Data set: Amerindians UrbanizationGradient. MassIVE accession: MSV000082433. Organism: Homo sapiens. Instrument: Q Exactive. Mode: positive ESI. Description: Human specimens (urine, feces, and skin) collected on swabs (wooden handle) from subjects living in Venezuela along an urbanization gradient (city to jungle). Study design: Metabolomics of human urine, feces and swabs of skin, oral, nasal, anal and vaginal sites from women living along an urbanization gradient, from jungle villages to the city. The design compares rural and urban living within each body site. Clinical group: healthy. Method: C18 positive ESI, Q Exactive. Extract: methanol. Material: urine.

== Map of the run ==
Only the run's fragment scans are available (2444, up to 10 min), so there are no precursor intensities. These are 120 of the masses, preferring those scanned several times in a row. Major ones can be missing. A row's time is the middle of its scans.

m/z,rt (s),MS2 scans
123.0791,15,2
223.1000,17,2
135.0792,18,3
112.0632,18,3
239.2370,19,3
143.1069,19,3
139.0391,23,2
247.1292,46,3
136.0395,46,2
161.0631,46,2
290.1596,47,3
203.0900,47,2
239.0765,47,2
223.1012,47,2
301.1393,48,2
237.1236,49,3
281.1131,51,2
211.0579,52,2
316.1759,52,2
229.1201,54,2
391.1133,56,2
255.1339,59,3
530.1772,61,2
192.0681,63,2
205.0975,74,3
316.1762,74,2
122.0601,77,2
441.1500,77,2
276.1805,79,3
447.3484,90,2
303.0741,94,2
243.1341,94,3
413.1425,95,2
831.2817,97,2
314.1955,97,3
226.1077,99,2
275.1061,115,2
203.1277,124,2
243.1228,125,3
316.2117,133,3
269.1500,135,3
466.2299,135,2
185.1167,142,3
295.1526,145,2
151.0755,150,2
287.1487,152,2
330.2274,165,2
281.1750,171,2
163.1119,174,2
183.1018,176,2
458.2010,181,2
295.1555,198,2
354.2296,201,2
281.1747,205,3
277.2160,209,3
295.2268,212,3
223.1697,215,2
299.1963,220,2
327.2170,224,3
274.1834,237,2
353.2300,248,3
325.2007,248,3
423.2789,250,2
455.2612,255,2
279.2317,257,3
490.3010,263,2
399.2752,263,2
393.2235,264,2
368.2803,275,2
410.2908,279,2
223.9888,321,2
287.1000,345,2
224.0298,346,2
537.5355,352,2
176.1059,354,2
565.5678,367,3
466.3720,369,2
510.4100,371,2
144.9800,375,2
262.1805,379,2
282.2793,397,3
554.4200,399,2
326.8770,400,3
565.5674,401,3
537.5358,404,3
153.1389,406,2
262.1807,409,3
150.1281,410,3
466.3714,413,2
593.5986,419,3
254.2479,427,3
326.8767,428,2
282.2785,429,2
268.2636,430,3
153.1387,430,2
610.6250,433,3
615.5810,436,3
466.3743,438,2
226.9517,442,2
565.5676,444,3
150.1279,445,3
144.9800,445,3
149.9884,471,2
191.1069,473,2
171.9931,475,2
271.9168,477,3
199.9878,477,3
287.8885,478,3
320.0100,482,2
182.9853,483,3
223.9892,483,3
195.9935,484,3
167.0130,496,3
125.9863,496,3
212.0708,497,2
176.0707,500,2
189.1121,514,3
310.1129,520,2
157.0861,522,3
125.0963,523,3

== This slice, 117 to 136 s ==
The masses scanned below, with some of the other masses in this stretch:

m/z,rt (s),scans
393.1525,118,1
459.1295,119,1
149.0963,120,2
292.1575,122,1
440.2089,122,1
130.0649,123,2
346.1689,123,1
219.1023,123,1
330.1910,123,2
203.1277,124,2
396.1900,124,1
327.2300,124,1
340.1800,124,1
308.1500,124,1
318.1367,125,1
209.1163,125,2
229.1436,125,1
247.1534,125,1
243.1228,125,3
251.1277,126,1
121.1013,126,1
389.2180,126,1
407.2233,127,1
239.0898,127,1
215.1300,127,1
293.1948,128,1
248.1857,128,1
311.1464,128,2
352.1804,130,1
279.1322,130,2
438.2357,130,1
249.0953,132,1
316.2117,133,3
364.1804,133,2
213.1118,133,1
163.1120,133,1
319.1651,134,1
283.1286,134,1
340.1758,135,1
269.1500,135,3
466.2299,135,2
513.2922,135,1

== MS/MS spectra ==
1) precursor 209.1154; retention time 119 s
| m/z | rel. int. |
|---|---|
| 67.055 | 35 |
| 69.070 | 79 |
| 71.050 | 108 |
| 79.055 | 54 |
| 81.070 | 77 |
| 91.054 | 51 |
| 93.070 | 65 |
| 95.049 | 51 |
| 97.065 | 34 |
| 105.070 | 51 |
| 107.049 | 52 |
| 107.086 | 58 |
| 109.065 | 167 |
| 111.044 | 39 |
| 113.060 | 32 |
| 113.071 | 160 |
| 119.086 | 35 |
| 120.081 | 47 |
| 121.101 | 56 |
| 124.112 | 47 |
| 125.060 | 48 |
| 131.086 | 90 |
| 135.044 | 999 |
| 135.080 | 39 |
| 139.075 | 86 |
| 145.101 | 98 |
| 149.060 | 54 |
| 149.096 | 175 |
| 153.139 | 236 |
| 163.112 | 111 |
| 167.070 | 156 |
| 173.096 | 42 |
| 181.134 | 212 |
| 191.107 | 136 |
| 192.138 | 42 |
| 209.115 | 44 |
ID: Ion formula probably C12H17O3+. (p = 0.87).
Peak assignments:
69.070: C5H9+
71.050: C4H7O+
79.055: C6H7+
81.070: C6H9+
91.054: C7H7+
93.070: C7H9+
95.049: C6H7O+
105.070: C8H9+
107.049: C7H7O+
107.086: C8H11+
109.065: C7H9O+
121.101: C9H13+ loss of C3H4O3
125.060: C7H9O2+ loss of C5H8O
131.086: C10H11+ loss of C2H6O3
135.044: C8H7O2+ loss of C4H10O
139.075: C8H11O2+ loss of C4H6O
145.101: C11H13+ loss of CH2O2 + H2O
149.060: C9H9O2+ loss of C3H8O
149.096: C10H13O+ loss of C2H4O2
163.112: C11H15O+ loss of CH2O2
167.070: C9H11O3+ loss of C3H6
173.096: C12H13O+ loss of 2 H2O
191.107: C12H15O2+ loss of H2O

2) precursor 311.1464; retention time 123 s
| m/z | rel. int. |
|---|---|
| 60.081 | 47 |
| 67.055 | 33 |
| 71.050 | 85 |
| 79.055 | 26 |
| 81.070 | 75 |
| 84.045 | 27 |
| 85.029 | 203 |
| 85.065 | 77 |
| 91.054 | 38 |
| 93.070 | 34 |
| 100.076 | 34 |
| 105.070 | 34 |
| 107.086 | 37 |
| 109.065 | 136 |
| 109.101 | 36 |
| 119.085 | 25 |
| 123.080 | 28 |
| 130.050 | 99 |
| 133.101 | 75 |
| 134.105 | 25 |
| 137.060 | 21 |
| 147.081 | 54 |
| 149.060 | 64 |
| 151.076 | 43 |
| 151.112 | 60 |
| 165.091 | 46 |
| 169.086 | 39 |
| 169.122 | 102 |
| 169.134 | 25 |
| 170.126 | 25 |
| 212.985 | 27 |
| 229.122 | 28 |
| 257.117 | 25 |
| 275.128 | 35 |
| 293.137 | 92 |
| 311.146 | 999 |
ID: Ion formula probably C14H24NaO6+. (p = 0.59).
Peak assignments:
67.055: C5H7+
71.050: C4H7O+
79.055: C6H7+
81.070: C6H9+
85.029: C4H5O2+
85.065: C5H9O+
91.054: C7H7+
93.070: C7H9+
105.070: C8H9+
107.086: C8H11+
109.065: C7H9O+
109.101: C8H13+
119.085: C9H11+
123.080: C8H11O+
133.101: C10H13+
137.060: C8H9O2+
147.081: C10H11O+
149.060: C9H9O2+
151.076: C9H11O2+
151.112: C10H15O+
165.091: C10H13O2+
169.086: C9H13O3+
169.122: C10H17O2+
293.137: C14H22NaO5+ loss of H2O
311.146: precursor

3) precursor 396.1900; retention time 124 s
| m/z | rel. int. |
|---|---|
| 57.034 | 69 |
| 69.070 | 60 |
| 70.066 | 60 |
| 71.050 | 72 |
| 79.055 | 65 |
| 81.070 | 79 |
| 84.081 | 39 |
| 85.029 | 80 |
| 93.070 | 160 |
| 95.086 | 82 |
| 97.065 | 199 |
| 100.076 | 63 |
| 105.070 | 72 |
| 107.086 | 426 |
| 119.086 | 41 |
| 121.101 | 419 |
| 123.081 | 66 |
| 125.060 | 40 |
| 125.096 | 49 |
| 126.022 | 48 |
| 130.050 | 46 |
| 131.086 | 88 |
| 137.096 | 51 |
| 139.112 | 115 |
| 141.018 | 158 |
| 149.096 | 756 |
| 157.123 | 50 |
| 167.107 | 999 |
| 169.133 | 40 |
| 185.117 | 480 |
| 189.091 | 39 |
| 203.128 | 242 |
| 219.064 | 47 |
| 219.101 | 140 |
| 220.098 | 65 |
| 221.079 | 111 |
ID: Low-mass fragments fit 157.123 C9H17O2+, 131.086 C10H11+, 121.101 C9H13+, 107.086 C8H11+, 105.070 C8H9+, 95.086 C7H11+, 93.070 C7H9+, 85.029 C4H5O2+, 81.070 C6H9+, 79.055 C6H7+, 71.050 C4H7O+, 70.066 C4H8N+, 69.070 C5H9+, 57.034 C3H5O+.

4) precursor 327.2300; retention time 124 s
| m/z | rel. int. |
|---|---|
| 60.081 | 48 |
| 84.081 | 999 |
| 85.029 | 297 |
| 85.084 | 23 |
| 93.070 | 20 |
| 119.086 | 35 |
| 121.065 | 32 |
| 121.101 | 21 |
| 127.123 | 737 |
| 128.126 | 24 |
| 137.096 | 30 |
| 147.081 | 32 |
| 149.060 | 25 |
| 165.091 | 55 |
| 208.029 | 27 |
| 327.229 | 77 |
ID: Low-mass fragments fit 127.123 C7H15N2+, 85.029 C4H5O2+, 84.081 C5H10N+.

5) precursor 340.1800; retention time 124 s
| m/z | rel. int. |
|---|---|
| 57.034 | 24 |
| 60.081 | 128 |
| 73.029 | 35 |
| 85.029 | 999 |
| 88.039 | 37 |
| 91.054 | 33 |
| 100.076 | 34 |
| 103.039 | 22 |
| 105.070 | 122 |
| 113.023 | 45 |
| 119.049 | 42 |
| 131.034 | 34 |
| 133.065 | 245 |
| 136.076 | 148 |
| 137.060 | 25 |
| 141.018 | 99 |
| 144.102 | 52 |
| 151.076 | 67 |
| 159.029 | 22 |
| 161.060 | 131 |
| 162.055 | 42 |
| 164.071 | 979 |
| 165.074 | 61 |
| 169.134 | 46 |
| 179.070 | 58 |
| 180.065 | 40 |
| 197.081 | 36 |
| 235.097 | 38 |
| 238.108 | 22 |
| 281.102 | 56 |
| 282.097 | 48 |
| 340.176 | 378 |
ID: Low-mass fragments fit 105.070 C8H9+, 85.029 C4H5O2+, 60.081 C3H10N+.

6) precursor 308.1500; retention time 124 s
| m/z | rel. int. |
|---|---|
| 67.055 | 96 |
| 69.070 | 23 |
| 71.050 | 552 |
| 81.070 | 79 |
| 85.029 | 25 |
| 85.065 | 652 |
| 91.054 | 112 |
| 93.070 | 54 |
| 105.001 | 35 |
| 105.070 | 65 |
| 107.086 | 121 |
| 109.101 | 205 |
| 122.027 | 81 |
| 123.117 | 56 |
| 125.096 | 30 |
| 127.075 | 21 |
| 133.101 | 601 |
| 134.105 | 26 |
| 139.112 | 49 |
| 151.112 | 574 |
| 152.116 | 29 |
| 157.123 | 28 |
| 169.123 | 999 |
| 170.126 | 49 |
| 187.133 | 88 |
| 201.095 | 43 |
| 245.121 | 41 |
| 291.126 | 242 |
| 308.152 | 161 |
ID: Ion formula probably C16H22NO5+. This scan alone may not settle the call. (p = 0.74).
Peak assignments:
67.055: C5H7+
71.050: C4H7O+
81.070: C6H9+
85.065: C5H9O+
91.054: C7H7+
93.070: C7H9+
105.070: C8H9+
107.086: C8H11+
109.101: C8H13+
123.117: C9H15+
133.101: C10H13+
139.112: C9H15O+
151.112: C10H15O+
169.123: C10H17O2+
187.133: C10H19O3+
308.152: precursor

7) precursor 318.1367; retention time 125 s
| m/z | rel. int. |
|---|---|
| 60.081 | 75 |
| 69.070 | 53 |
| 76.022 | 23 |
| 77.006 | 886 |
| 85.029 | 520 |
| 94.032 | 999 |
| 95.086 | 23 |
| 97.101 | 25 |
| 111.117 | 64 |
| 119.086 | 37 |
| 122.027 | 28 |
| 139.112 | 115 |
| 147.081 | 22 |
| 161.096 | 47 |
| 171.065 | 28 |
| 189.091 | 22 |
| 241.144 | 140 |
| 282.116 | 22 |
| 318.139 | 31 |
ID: Tentative formulas, best first: C14H24NO5S+ 0.77. The first would be C14H23NO5S as [M+H]+. Under C14H24NO5S+: assigned ions: 241.144 C13H21O4+, 161.096 C11H13O+, 139.112 C9H15O+, 111.117 C8H15+, 94.032 C2H8NOS+, 85.029 C4H5O2+, 77.006 C2H5OS+, 69.070 C5H9+, 60.081 C3H10N+.

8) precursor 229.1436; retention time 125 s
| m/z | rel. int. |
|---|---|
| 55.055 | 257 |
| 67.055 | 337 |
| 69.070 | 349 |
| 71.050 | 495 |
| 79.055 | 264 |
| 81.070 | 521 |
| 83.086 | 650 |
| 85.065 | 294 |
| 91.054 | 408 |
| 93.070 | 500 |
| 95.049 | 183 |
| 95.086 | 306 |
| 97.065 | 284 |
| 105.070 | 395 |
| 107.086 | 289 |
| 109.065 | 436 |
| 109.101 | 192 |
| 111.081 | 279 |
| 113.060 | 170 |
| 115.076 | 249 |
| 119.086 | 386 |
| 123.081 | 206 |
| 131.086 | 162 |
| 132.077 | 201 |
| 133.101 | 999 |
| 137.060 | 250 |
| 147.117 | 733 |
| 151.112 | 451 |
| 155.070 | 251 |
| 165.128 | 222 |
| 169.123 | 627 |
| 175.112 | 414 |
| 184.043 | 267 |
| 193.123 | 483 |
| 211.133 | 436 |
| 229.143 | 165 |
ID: Precursor loses H2O to 211.133, 2 H2O to 193.123, C2H4O2 to 169.123, C6H10O4 to 83.086. Low-mass fragments fit 165.128 C11H17O+, 109.101 C8H13+, 107.086 C8H11+, 95.086 C7H11+, 93.070 C7H9+, 85.065 C5H9O+, 83.086 C6H11+, 81.070 C6H9+, 79.055 C6H7+, 71.050 C4H7O+, 69.070 C5H9+, 67.055 C5H7+, 55.055 C4H7+.

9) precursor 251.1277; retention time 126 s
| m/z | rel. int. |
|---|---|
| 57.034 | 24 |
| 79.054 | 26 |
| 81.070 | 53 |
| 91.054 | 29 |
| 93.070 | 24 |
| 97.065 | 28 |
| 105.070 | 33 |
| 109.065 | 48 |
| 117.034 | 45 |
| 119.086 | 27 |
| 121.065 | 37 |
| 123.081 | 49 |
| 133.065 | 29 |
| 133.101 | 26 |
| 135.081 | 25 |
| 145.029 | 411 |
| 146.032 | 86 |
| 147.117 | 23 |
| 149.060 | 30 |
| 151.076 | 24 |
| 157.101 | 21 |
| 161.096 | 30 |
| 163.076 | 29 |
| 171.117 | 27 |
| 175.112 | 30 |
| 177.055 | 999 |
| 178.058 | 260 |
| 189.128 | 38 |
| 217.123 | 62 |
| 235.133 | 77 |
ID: The ion is C14H19O4+. This scan alone may not settle the call. (p = 0.95).
Peak assignments:
81.070: C6H9+
109.065: C7H9O+
117.034: C8H5O+
123.081: C8H11O+
177.055: C10H9O3+ loss of C4H10O

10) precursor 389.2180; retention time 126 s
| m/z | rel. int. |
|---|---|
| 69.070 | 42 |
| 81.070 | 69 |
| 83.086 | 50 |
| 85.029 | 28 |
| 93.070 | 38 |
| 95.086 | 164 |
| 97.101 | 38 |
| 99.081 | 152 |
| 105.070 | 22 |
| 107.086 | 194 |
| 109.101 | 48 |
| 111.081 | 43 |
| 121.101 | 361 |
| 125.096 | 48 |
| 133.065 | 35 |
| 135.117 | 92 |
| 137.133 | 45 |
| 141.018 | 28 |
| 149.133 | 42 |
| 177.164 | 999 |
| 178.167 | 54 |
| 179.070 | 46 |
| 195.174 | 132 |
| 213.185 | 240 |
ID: C19H33O8+; most likely C19H32O8 as [M+H]+. No structure assigned. (p = 0.86).
Peak assignments:
69.070: C5H9+
81.070: C6H9+
83.086: C6H11+
95.086: C7H11+
99.081: C6H11O+
107.086: C8H11+
109.101: C8H13+
111.081: C7H11O+
121.101: C9H13+
125.096: C8H13O+
135.117: C10H15+
137.133: C10H17+
149.133: C11H17+
177.164: C13H21+
179.070: C10H11O3+
195.174: C13H23O+
213.185: C13H25O2+

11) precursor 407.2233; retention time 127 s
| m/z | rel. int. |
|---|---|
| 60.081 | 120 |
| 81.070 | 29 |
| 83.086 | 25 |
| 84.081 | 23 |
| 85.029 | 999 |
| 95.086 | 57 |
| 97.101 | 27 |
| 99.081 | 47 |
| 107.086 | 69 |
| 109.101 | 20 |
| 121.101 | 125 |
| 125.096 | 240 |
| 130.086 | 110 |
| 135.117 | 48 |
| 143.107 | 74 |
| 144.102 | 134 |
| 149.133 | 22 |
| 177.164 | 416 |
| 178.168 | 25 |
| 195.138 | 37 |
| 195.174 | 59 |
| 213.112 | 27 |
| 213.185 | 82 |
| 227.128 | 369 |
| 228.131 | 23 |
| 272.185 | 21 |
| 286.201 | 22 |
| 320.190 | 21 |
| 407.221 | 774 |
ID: C18H35N2O6S+; most likely C18H34N2O6S as [M+H]+. No structure assigned. (p = 0.87).
Peak assignments:
60.081: C3H10N+
85.029: C4H5O2+
95.086: C7H11+
99.081: C6H11O+
107.086: C8H11+
121.101: C9H13+
125.096: C8H13O+
130.086: C6H12NO2+
135.117: C10H15+
143.107: C8H15O2+
144.102: C7H14NO2+
177.164: C13H21+
195.174: C13H23O+
213.185: C13H25O2+
227.128: C12H19O4+
407.221: precursor
Possible structures for C18H34N2O6S [M+H]+ (probability):
0.19 CCCCCC(CC(=O)OC(CC(=O)[O-])C[N+](C)(C)C)SCC(N)C(=O)O (in silico)
0.81 other

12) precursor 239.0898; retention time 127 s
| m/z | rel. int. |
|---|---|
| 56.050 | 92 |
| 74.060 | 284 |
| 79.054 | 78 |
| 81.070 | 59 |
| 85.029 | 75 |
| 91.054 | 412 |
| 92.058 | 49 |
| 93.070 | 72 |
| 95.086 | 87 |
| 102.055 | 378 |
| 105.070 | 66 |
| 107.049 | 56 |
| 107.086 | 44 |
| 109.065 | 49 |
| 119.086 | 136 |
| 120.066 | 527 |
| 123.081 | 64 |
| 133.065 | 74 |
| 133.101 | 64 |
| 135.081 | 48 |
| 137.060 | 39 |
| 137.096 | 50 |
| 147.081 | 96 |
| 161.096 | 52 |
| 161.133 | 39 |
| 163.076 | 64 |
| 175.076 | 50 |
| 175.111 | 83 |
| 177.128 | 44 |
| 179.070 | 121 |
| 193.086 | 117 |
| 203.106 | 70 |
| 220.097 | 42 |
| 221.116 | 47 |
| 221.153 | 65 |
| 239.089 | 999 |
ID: The ion is C10H16NaO5+. This ion alone may not settle the call.

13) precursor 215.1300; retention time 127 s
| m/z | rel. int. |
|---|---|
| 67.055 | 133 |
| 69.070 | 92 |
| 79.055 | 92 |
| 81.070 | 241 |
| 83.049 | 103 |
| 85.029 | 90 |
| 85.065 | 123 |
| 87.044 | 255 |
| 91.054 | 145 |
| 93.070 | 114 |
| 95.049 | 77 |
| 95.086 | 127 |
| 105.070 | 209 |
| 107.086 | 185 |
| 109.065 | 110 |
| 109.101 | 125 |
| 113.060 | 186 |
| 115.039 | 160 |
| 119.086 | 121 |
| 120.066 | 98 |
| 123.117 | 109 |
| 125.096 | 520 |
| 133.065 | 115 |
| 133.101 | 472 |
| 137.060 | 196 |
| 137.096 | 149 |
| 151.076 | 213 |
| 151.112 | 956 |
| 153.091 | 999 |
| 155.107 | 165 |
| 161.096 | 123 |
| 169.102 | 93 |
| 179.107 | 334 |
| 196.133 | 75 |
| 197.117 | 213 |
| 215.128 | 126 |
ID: Low-mass fragments fit 169.102 C13H13+, 123.117 C9H15+, 109.101 C8H13+, 107.086 C8H11+, 95.086 C7H11+, 93.070 C7H9+, 85.029 C4H5O2+, 83.049 C5H7O+, 81.070 C6H9+, 79.055 C6H7+, 69.070 C5H9+, 67.055 C5H7+.

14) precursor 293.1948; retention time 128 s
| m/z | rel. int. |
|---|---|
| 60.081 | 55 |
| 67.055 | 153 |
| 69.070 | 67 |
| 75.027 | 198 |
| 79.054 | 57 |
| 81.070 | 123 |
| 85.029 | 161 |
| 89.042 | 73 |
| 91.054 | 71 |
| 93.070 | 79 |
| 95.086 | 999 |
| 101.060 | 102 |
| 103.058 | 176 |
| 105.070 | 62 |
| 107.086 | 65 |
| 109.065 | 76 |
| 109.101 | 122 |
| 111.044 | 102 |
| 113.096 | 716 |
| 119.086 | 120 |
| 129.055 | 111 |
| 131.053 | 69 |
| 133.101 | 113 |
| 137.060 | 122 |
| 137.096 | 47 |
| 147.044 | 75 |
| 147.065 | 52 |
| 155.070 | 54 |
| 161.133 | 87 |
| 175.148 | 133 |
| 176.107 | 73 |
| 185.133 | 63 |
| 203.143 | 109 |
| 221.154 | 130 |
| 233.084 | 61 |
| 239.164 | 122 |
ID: Tentative formulas, best first: C14H29O6+ 0.23. Precursor loses 3 H2O to 239.164. Low-mass fragments fit 161.133 C12H17+, 133.101 C10H13+, 119.086 C9H11+, 109.101 C8H13+, 107.086 C8H11+, 105.070 C8H9+, 95.086 C7H11+, 93.070 C7H9+, 91.054 C7H7+, 85.029 C4H5O2+, 81.070 C6H9+, 79.054 C6H7+, 69.070 C5H9+, 67.055 C5H7+, 60.081 C3H10N+.

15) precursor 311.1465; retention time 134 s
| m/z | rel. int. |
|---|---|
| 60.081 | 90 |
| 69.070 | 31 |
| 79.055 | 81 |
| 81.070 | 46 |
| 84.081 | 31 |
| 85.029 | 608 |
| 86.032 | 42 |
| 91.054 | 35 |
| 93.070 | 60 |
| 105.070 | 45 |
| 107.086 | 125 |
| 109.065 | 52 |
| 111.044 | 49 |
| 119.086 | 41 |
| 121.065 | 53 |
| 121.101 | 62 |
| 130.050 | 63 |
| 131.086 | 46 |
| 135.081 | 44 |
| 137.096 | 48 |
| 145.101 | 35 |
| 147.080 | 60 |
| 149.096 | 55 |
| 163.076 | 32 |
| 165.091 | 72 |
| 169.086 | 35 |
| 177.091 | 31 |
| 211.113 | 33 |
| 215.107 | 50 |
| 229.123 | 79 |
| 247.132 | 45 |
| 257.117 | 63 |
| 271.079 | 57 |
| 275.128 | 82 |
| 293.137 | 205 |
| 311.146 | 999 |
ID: C14H24NaO6+; most likely C14H24O6 as [M+Na]+. No structure assigned. This scan alone may not settle the call. (p = 0.85).
Peak assignments:
69.070: C5H9+
79.055: C6H7+
81.070: C6H9+
85.029: C4H5O2+
91.054: C7H7+
93.070: C7H9+
105.070: C8H9+
107.086: C8H11+
109.065: C7H9O+
111.044: C6H7O2+
119.086: C9H11+
121.065: C8H9O+
121.101: C9H13+
131.086: C10H11+
135.081: C9H11O+
137.096: C9H13O+
145.101: C11H13+
147.080: C10H11O+
149.096: C10H13O+
163.076: C10H11O2+
165.091: C10H13O2+
169.086: C9H13O3+
177.091: C11H13O2+
215.107: C14H15O2+
293.137: C14H22NaO5+ loss of H2O
311.146: precursor

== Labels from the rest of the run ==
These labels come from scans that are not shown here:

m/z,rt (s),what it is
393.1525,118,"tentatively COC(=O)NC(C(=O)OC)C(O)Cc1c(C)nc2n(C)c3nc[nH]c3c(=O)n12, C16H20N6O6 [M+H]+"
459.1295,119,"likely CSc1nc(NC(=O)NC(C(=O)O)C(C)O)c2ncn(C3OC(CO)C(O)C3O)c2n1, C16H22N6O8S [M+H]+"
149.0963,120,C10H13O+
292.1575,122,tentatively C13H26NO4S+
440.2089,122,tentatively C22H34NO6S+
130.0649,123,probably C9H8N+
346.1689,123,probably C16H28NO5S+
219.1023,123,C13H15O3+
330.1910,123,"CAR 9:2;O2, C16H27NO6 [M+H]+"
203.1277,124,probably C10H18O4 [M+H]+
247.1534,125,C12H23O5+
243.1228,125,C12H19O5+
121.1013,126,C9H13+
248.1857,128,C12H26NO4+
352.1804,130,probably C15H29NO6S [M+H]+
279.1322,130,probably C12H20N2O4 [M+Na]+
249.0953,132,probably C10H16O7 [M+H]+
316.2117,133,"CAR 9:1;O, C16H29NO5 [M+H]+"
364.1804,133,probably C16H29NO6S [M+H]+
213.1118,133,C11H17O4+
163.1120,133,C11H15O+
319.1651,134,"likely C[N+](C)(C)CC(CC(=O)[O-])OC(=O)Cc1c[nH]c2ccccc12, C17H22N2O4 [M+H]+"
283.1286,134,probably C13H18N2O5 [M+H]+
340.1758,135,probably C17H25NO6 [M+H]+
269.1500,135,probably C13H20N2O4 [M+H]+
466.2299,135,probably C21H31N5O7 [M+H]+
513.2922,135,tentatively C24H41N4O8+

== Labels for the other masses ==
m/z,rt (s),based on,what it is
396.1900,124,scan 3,unlabelled
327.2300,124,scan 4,unlabelled
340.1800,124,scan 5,unlabelled
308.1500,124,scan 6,tentatively C16H22NO5+
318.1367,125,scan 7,unlabelled
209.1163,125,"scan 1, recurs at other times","tentatively C12H17O3+ (perhaps background, or a peak's tail)"
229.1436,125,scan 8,unlabelled
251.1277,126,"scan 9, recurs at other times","probably C14H19O4+ (perhaps background, or a peak's tail)"
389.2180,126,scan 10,probably C19H32O8 [M+H]+
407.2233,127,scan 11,probably C18H34N2O6S [M+H]+
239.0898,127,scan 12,probably C10H16NaO5+
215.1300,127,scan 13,unlabelled
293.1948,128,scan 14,unlabelled
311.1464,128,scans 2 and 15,probably C14H24O6 [M+Na]+
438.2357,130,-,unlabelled